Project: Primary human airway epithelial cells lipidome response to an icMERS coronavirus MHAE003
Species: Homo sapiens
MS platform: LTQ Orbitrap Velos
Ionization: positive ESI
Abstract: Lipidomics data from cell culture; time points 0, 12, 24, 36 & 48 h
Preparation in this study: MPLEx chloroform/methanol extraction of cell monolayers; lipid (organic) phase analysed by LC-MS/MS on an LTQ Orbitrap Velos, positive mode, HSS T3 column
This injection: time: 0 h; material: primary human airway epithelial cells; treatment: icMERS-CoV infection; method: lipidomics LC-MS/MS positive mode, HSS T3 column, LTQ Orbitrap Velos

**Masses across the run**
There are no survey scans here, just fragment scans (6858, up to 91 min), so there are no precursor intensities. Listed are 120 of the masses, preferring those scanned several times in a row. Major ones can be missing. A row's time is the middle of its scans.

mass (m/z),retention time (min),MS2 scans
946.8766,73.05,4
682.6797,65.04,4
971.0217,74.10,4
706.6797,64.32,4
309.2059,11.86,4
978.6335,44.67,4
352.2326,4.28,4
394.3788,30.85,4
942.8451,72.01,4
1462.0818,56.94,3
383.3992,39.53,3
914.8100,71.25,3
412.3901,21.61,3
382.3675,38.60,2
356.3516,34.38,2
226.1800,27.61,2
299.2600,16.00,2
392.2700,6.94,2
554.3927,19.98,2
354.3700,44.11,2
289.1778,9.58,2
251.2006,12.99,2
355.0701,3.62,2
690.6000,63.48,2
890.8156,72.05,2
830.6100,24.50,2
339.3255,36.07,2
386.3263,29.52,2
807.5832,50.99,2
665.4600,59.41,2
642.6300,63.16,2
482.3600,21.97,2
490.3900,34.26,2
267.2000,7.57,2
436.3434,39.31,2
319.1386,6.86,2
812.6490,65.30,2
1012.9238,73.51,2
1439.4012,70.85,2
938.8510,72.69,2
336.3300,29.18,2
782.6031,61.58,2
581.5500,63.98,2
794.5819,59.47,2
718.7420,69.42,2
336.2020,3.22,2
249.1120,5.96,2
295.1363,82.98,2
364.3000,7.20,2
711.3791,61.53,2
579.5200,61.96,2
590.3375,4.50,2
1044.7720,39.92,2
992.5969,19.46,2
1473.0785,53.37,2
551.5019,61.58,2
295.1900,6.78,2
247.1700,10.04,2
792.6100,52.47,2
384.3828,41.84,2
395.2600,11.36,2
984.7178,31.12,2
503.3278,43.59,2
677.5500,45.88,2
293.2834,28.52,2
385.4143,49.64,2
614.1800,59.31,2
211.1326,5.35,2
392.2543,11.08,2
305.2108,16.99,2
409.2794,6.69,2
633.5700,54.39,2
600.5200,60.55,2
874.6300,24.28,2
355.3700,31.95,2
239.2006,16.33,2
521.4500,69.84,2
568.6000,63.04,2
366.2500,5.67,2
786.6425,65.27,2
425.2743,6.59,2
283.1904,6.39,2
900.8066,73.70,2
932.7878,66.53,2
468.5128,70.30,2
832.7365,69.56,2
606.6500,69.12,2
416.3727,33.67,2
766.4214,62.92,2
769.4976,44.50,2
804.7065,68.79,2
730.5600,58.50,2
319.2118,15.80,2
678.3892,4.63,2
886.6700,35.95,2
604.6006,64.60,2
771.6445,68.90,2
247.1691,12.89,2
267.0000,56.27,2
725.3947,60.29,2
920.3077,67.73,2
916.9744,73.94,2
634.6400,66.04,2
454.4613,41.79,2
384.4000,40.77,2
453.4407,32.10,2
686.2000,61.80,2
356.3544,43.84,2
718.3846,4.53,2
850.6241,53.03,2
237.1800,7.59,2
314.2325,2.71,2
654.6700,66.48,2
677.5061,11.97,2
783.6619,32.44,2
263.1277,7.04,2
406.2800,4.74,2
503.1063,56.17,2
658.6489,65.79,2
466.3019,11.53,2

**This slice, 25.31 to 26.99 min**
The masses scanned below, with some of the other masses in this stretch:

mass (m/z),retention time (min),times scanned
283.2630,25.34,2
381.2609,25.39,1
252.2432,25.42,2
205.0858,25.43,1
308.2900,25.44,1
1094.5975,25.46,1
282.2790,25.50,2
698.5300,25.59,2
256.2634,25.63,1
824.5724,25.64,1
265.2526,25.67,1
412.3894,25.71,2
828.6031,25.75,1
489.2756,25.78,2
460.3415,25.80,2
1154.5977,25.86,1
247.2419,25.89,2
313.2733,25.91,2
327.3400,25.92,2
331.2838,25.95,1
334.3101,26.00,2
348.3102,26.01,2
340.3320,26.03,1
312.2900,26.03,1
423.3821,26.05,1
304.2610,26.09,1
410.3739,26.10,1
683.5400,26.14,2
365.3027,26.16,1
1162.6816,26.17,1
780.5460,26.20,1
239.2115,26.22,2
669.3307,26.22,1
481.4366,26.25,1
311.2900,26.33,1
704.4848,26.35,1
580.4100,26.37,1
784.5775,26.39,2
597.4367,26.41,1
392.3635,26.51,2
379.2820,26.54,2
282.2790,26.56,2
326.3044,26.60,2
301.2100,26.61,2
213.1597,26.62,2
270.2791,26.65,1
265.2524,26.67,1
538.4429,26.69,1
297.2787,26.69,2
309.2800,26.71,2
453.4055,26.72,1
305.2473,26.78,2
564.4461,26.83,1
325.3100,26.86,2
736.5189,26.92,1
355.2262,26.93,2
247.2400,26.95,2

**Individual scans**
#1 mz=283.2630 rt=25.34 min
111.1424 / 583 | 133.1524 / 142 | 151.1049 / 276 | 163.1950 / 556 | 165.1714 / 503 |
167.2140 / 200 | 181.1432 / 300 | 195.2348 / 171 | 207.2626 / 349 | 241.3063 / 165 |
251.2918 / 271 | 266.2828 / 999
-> Ion formula C18H35O2+; adduct and structure open. This scan alone may not settle the call. Some main peaks are unassigned, so the spectrum may be mixed.

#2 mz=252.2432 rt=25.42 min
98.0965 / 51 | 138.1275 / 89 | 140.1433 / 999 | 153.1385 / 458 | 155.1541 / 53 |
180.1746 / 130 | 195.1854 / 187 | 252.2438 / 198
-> Likely formula C15H29N3 ([M+H]+, ion C15H30N3+). (p = 0.98).
Peaks: 252.2438 = C15H30N3+ precursor; 195.1854 = C12H23N2+ (C3H7N lost); 180.1746 = C12H22N+ (C3H8N2 lost); 155.1541 = C9H19N2+ (C6H11N lost); 153.1385 = C9H17N2+ (C6H13N lost); 140.1433 = C9H18N+ (C6H12N2 lost); 138.1275 = C9H16N+ (C6H14N2 lost); 98.0965 = C6H12N+ (C9H18N2 lost)

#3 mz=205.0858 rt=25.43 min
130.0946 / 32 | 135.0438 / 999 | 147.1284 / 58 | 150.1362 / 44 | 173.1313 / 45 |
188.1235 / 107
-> Ion formula C12H13O3+; adduct and structure open. (p = 0.97).
Structure candidates for C12H14O4 [M+H-H2O]+, most likely first: Piperonyl isobutyrate, CC(C)C(=O)OCc1ccc2c(c1)OCO2 (20%); something else (80%)
Peaks: 135.0438 = C8H7O2+ (C4H6O lost)

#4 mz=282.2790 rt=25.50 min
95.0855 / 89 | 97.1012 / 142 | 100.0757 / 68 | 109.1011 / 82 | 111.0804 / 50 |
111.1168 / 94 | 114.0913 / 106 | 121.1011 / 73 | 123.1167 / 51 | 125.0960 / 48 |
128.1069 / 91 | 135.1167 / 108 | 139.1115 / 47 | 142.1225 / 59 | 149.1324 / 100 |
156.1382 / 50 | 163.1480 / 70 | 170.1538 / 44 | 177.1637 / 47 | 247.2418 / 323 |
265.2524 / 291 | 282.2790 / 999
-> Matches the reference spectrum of FA 18:1 amide: C18H35NO, ion [M+H]+. Compound class: fatty acid amide.
Peaks: 282.2790 = C18H36NO+ precursor; 265.2524 = C18H33O+ (NH3 lost); 247.2418 = C18H31+ (H2O + NH3 lost); 170.1538 = C10H20NO+ (C8H16 lost); 156.1382 = C9H18NO+ (C9H18 lost); 149.1324 = C11H17+; 142.1225 = C8H16NO+ (C10H20 lost); 139.1115 = C9H15O+ (C9H21N lost); 135.1167 = C10H15+; 128.1069 = C7H14NO+ (C11H22 lost); 125.0960 = C8H13O+ (C10H23N lost); 123.1167 = C9H15+ (C9H21NO lost); 121.1011 = C9H13+; 114.0913 = C6H12NO+ (C12H24 lost); 111.1168 = C8H15+ (C10H21NO lost); 111.0804 = C7H11O+ (C11H25N lost); 109.1011 = C8H13+ (C10H23NO lost); 100.0757 = C5H10NO+ (C13H26 lost); 97.1012 = C7H13+ (C11H23NO lost); 95.0855 = C7H11+ (C11H25NO lost)

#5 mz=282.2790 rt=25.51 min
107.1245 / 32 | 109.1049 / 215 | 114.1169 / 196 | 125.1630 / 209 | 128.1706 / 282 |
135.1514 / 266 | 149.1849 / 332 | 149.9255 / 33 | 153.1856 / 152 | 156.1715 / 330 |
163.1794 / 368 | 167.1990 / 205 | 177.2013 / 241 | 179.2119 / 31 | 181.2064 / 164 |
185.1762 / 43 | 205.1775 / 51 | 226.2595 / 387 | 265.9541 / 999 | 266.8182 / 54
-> Tentative composition C18H36NO+. Some main peaks are unassigned, so the spectrum may be mixed.

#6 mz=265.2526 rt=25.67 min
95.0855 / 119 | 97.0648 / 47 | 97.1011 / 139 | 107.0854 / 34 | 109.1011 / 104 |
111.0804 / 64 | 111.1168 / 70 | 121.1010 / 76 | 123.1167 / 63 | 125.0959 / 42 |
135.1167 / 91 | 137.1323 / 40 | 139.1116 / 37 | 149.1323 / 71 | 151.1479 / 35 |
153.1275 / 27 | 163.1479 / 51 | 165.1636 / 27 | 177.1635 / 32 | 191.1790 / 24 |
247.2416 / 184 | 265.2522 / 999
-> Ion formula C18H33O+; adduct and structure open. (p = 1.00). Class: Fatty Acyls.
Peaks: 265.2522 = C18H33O+ precursor; 247.2416 = C18H31+ (H2O lost); 191.1790 = C14H23+ (C4H10O lost); 177.1635 = C13H21+ (C5H12O lost); 165.1636 = C12H21+ (C6H12O lost); 163.1479 = C12H19+ (C6H14O lost); 153.1275 = C10H17O+ (C8H16 lost); 151.1479 = C11H19+ (C7H14O lost); 149.1323 = C11H17+ (C7H16O lost); 139.1116 = C9H15O+ (C9H18 lost); 137.1323 = C10H17+ (C8H16O lost); 135.1167 = C10H15+ (C8H18O lost); 125.0959 = C8H13O+ (C10H20 lost); 123.1167 = C9H15+ (C9H18O lost); 121.1010 = C9H13+ (C9H20O lost); 111.1168 = C8H15+ (C10H18O lost); 111.0804 = C7H11O+ (C11H22 lost); 109.1011 = C8H13+ (C10H20O lost); 107.0854 = C8H11+ (C10H22O lost); 97.1011 = C7H13+ (C11H20O lost); 97.0648 = C6H9O+ (C12H24 lost); 95.0855 = C7H11+ (C11H22O lost)

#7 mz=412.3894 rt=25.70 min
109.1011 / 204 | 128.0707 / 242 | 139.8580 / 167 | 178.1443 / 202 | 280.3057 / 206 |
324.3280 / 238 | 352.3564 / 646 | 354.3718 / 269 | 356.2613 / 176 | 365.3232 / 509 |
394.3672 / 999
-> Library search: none. No formula scored well. Small ions: 128.0707 C6H10NO2+, 109.1011 C8H13+.

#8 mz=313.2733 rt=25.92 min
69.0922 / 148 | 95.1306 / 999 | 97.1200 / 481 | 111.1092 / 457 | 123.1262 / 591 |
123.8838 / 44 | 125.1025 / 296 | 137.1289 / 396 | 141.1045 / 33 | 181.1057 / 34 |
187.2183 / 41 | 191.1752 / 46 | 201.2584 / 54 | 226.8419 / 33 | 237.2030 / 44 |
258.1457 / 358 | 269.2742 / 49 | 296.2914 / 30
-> Ion formula C19H37O3+; adduct and structure open. This scan alone may not settle the call. Some main peaks are unassigned, so the spectrum may be mixed.

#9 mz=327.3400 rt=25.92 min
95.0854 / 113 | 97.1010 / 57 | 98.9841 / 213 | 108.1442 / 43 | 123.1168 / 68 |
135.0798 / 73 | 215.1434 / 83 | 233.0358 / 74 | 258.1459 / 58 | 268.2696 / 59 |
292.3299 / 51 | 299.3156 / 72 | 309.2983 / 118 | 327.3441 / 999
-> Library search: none. No formula scored well. Small ions: 123.1168 C9H15+, 97.1010 C7H13+, 95.0854 C7H11+.

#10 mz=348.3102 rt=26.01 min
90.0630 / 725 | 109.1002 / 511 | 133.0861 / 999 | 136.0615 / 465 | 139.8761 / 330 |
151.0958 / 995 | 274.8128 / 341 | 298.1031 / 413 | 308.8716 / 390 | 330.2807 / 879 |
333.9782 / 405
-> Tentative composition C19H42NO4+. Another ion of the same compound would help confirm this.

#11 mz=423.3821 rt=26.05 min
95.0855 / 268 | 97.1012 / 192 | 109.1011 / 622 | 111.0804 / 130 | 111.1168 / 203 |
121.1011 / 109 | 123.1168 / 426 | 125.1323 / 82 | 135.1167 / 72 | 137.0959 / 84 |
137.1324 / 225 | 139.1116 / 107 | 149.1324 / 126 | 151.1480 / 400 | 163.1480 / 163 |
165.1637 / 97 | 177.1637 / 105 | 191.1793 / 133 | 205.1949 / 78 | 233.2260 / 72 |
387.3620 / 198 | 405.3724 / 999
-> Ion formula C27H51O3+; adduct and structure open. (p = 0.93).
Peaks: 405.3724 = C27H49O2+ (H2O lost); 387.3620 = C27H47O+ (2 H2O lost); 233.2260 = C17H29+ (C10H22O3 lost); 205.1949 = C15H25+; 191.1793 = C14H23+; 177.1637 = C13H21+; 165.1637 = C12H21+; 163.1480 = C12H19+; 151.1480 = C11H19+; 149.1324 = C11H17+; 139.1116 = C9H15O+; 137.1324 = C10H17+; 137.0959 = C9H13O+; 135.1167 = C10H15+; 125.1323 = C9H17+; 123.1168 = C9H15+; 121.1011 = C9H13+; 111.1168 = C8H15+; 111.0804 = C7H11O+; 109.1011 = C8H13+; 97.1012 = C7H13+; 95.0855 = C7H11+

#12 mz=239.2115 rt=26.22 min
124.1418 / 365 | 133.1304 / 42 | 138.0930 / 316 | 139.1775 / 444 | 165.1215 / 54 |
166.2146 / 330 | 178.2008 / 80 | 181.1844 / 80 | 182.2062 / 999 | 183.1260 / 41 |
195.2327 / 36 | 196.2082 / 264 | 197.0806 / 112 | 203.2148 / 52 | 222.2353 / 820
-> Ion formula C14H27N2O+; adduct and structure open. This scan alone may not settle the call. Some main peaks are unassigned, so the spectrum may be mixed.

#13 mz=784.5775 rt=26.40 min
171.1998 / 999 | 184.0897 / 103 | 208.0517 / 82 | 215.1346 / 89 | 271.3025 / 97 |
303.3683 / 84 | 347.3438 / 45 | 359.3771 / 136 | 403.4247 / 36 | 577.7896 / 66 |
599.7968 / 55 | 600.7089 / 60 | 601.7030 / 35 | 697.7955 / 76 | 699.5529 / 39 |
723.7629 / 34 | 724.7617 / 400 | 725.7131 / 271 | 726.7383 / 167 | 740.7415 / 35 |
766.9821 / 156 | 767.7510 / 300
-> Ion formula C40H82NO13+; adduct and structure open. This scan alone may not settle the call. Some main peaks are unassigned, so the spectrum may be mixed.

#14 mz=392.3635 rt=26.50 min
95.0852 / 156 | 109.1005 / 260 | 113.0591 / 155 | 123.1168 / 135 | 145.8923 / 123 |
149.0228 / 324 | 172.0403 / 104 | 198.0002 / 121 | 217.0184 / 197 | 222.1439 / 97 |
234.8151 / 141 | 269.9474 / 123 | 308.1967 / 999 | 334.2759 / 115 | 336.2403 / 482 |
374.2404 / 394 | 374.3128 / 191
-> Tentative composition C24H46N3O+. This scan alone may not settle the call.

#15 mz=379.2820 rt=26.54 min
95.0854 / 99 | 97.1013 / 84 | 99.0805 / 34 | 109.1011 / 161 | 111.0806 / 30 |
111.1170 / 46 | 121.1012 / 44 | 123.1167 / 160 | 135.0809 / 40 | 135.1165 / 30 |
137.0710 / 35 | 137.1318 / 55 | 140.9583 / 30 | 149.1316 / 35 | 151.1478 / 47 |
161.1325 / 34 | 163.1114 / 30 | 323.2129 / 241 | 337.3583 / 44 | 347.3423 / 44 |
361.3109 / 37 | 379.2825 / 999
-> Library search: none. No formula scored well. Small ions: 161.1325 C12H17+, 151.1478 C11H19+, 149.1316 C11H17+, 137.1318 C10H17+, 137.0710 C7H9N2O+, 135.1165 C10H15+, 135.0809 C9H11O+, 123.1167 C9H15+, 121.1012 C9H13+, 111.1170 C8H15+, 111.0806 C7H11O+, 109.1011 C8H13+, 97.1013 C7H13+, 95.0854 C7H11+.

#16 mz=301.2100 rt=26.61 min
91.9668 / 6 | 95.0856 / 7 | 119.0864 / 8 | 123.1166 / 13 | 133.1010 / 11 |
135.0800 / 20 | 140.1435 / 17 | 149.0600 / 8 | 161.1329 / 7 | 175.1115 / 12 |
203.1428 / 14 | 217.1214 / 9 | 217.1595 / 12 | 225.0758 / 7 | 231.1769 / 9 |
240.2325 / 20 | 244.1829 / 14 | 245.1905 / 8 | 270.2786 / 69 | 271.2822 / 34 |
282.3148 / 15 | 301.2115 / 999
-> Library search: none. No formula scored well. Small ions: 123.1166 C9H15+, 95.0856 C7H11+.

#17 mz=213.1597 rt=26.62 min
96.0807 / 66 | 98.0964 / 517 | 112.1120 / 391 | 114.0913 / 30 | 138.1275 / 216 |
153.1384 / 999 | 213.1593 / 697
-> Likely formula C11H20N2O2 ([M+H]+, ion C11H21N2O2+). (p = 0.90).
Peaks: 213.1593 = C11H21N2O2+ precursor; 153.1384 = C9H17N2+ (C2H4O2 lost); 138.1275 = C9H16N+ (C2H5NO2 lost); 112.1120 = C7H14N+ (C4H7NO2 lost); 98.0964 = C6H12N+ (C5H9NO2 lost); 96.0807 = C6H10N+ (C5H11NO2 lost)

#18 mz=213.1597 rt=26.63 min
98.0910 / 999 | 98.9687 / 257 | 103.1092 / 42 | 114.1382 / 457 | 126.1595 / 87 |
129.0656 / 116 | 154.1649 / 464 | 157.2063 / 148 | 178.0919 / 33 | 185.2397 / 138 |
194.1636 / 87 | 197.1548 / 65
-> Ion formula C11H21N2O2+; adduct and structure open. This scan alone may not settle the call. Some main peaks are unassigned, so the spectrum may be mixed.

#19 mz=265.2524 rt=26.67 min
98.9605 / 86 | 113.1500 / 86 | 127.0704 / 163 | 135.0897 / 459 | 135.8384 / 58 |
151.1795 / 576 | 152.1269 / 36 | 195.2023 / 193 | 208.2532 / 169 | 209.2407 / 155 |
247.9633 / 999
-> Ion formula C18H33O+; adduct and structure open. This scan alone may not settle the call. Some main peaks are unassigned, so the spectrum may be mixed.

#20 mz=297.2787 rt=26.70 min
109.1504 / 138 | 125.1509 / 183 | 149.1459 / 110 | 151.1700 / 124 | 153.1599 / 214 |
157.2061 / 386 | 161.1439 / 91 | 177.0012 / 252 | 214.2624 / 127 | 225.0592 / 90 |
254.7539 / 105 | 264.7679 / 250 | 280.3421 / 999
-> Ion formula C19H37O2+; adduct and structure open. This scan alone may not settle the call. Some main peaks are unassigned, so the spectrum may be mixed.

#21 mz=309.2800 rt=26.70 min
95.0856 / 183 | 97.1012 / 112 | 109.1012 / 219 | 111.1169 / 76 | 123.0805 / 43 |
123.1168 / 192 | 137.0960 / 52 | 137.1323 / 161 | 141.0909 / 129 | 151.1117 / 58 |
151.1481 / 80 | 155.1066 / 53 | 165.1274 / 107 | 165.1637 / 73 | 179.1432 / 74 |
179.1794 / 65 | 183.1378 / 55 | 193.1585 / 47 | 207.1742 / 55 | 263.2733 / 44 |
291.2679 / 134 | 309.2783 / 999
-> Ion formula C20H37O2+; adduct and structure open. (p = 1.00).
Peaks: 309.2783 = C20H37O2+ precursor; 291.2679 = C20H35O+ (H2O lost); 263.2733 = C19H35+ (CH2O2 lost); 207.1742 = C14H23O+ (C6H14O lost); 193.1585 = C13H21O+ (C7H16O lost); 183.1378 = C11H19O2+ (C9H18 lost); 179.1794 = C13H23+ (C7H14O2 lost); 179.1432 = C12H19O+ (C8H18O lost); 165.1637 = C12H21+ (C8H16O2 lost); 165.1274 = C11H17O+ (C9H20O lost); 155.1066 = C9H15O2+ (C11H22 lost); 151.1481 = C11H19+ (C9H18O2 lost); 151.1117 = C10H15O+ (C10H22O lost); 141.0909 = C8H13O2+ (C12H24 lost); 137.1323 = C10H17+ (C10H20O2 lost); 137.0960 = C9H13O+ (C11H24O lost); 123.1168 = C9H15+ (C11H22O2 lost); 123.0805 = C8H11O+ (C12H26O lost); 111.1169 = C8H15+ (C12H22O2 lost); 109.1012 = C8H13+; 97.1012 = C7H13+; 95.0856 = C7H11+

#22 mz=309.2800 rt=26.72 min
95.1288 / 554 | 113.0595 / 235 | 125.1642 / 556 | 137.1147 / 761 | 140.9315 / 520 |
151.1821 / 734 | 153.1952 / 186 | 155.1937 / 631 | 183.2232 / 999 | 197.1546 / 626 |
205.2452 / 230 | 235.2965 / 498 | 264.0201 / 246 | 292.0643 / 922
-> Ion formula C20H37O2+; adduct and structure open. This scan alone may not settle the call. Some main peaks are unassigned, so the spectrum may be mixed.

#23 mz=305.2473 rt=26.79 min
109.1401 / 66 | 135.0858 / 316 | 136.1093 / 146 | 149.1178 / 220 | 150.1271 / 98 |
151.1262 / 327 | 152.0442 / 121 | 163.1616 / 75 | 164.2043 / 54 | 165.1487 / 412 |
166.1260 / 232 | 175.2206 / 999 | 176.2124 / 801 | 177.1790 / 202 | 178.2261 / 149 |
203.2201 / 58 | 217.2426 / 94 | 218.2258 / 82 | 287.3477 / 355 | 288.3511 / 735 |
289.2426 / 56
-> Tentative composition C20H33O2+. This scan alone may not settle the call. Some main peaks are unassigned, so the spectrum may be mixed.

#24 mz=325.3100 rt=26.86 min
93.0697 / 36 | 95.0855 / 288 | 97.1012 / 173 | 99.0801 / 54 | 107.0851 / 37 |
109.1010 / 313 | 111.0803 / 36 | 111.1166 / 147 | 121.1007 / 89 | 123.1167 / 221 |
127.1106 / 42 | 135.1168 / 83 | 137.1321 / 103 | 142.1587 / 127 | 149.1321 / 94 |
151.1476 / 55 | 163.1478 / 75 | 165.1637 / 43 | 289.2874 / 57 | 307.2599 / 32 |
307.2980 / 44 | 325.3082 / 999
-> Likely formula C21H40O2 ([M+H]+, ion C21H41O2+). (p = 0.90).
Peaks: 325.3082 = C21H41O2+ precursor; 307.2980 = C21H39O+ (H2O lost); 289.2874 = C21H37+ (2 H2O lost); 165.1637 = C12H21+ (C9H20O2 lost); 163.1478 = C12H19+; 151.1476 = C11H19+ (C10H22O2 lost); 149.1321 = C11H17+; 137.1321 = C10H17+ (C11H24O2 lost); 135.1168 = C10H15+; 123.1167 = C9H15+; 121.1007 = C9H13+; 111.1166 = C8H15+; 111.0803 = C7H11O+; 109.1010 = C8H13+; 107.0851 = C8H11+; 99.0801 = C6H11O+; 97.1012 = C7H13+; 95.0855 = C7H11+; 93.0697 = C7H9+

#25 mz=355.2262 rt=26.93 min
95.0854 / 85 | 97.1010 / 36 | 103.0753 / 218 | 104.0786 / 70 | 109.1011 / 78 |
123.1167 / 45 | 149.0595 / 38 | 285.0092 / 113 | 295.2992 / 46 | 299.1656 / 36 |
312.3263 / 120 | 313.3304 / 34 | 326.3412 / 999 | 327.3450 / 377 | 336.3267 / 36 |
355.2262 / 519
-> Tentative composition C23H31O3+. This scan alone may not settle the call.

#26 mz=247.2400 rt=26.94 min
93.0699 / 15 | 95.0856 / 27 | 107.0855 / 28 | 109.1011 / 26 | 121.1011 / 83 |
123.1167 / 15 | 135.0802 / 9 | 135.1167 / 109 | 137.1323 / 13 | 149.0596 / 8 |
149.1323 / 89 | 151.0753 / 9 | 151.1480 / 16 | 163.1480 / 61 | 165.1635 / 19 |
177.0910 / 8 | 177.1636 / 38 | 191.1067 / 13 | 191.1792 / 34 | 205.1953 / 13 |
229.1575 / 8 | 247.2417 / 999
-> Ion formula C18H31+; adduct and structure open. (p = 1.00).
Peaks: 247.2417 = C18H31+ precursor; 205.1953 = C15H25+ (C3H6 lost); 191.1792 = C14H23+ (C4H8 lost); 177.1636 = C13H21+ (C5H10 lost); 165.1635 = C12H21+ (C6H10 lost); 163.1480 = C12H19+ (C6H12 lost); 151.1480 = C11H19+ (C7H12 lost); 149.1323 = C11H17+ (C7H14 lost); 137.1323 = C10H17+ (C8H14 lost); 135.1167 = C10H15+ (C8H16 lost); 123.1167 = C9H15+ (C9H16 lost); 121.1011 = C9H13+ (C9H18 lost); 109.1011 = C8H13+ (C10H18 lost); 107.0855 = C8H11+ (C10H20 lost); 95.0856 = C7H11+ (C11H20 lost); 93.0699 = C7H9+ (C11H22 lost)

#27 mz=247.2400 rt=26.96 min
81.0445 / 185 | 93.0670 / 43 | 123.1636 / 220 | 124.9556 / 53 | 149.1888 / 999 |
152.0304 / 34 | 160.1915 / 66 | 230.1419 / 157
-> Ion formula C18H31+; adduct and structure open. This scan alone may not settle the call. Some main peaks are unassigned, so the spectrum may be mixed.

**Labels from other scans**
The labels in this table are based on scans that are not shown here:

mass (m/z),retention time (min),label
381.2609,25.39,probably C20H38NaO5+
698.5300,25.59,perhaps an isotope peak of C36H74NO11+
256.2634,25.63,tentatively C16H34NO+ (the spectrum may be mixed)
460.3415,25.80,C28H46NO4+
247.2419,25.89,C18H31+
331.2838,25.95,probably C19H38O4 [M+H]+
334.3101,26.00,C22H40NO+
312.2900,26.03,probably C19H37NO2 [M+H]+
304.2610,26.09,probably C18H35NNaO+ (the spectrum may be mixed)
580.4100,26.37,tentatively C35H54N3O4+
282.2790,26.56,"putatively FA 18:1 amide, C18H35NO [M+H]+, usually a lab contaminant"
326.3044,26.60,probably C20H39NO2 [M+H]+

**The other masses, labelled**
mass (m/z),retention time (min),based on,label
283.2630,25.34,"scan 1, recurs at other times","probably C18H35O2+ (the spectrum may be mixed) (perhaps background, or a peak's tail)"
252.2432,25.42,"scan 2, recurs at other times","probably C15H29N3 [M+H]+ (perhaps background, or a peak's tail)"
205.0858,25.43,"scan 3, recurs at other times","C12H13O3+ (perhaps background, or a peak's tail)"
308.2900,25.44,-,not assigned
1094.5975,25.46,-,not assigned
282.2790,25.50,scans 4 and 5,"putatively FA 18:1 amide, C18H35NO [M+H]+, usually a lab contaminant"
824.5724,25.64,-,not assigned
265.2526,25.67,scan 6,C18H33O+
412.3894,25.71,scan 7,not assigned
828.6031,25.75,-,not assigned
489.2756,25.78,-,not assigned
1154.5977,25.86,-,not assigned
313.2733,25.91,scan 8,probably C19H37O3+ (the spectrum may be mixed)
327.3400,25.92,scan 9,not assigned
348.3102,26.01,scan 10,tentatively C19H42NO4+
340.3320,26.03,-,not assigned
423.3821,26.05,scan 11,C27H51O3+
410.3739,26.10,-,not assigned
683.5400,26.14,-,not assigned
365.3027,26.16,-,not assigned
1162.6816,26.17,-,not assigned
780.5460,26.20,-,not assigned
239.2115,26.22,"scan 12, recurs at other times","probably C14H27N2O+ (the spectrum may be mixed) (perhaps background, or a peak's tail)"
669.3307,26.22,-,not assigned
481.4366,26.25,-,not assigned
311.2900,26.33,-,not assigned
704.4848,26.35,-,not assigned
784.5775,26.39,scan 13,probably C40H82NO13+ (the spectrum may be mixed)
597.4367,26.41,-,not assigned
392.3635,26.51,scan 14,tentatively C24H46N3O+
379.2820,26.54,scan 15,not assigned
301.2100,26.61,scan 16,not assigned
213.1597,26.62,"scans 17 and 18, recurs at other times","probably C11H20N2O2 [M+H]+ (perhaps background, or a peak's tail)"
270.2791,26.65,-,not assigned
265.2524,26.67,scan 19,probably C18H33O+ (the spectrum may be mixed)
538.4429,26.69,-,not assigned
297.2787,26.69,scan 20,probably C19H37O2+ (the spectrum may be mixed)
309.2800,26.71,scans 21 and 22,C20H37O2+
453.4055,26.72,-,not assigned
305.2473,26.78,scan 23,tentatively C20H33O2+ (the spectrum may be mixed)
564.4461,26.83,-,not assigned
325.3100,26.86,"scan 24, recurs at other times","probably C21H40O2 [M+H]+ (perhaps background, or a peak's tail)"
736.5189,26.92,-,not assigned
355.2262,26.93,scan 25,tentatively C23H31O3+
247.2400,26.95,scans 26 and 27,C18H31+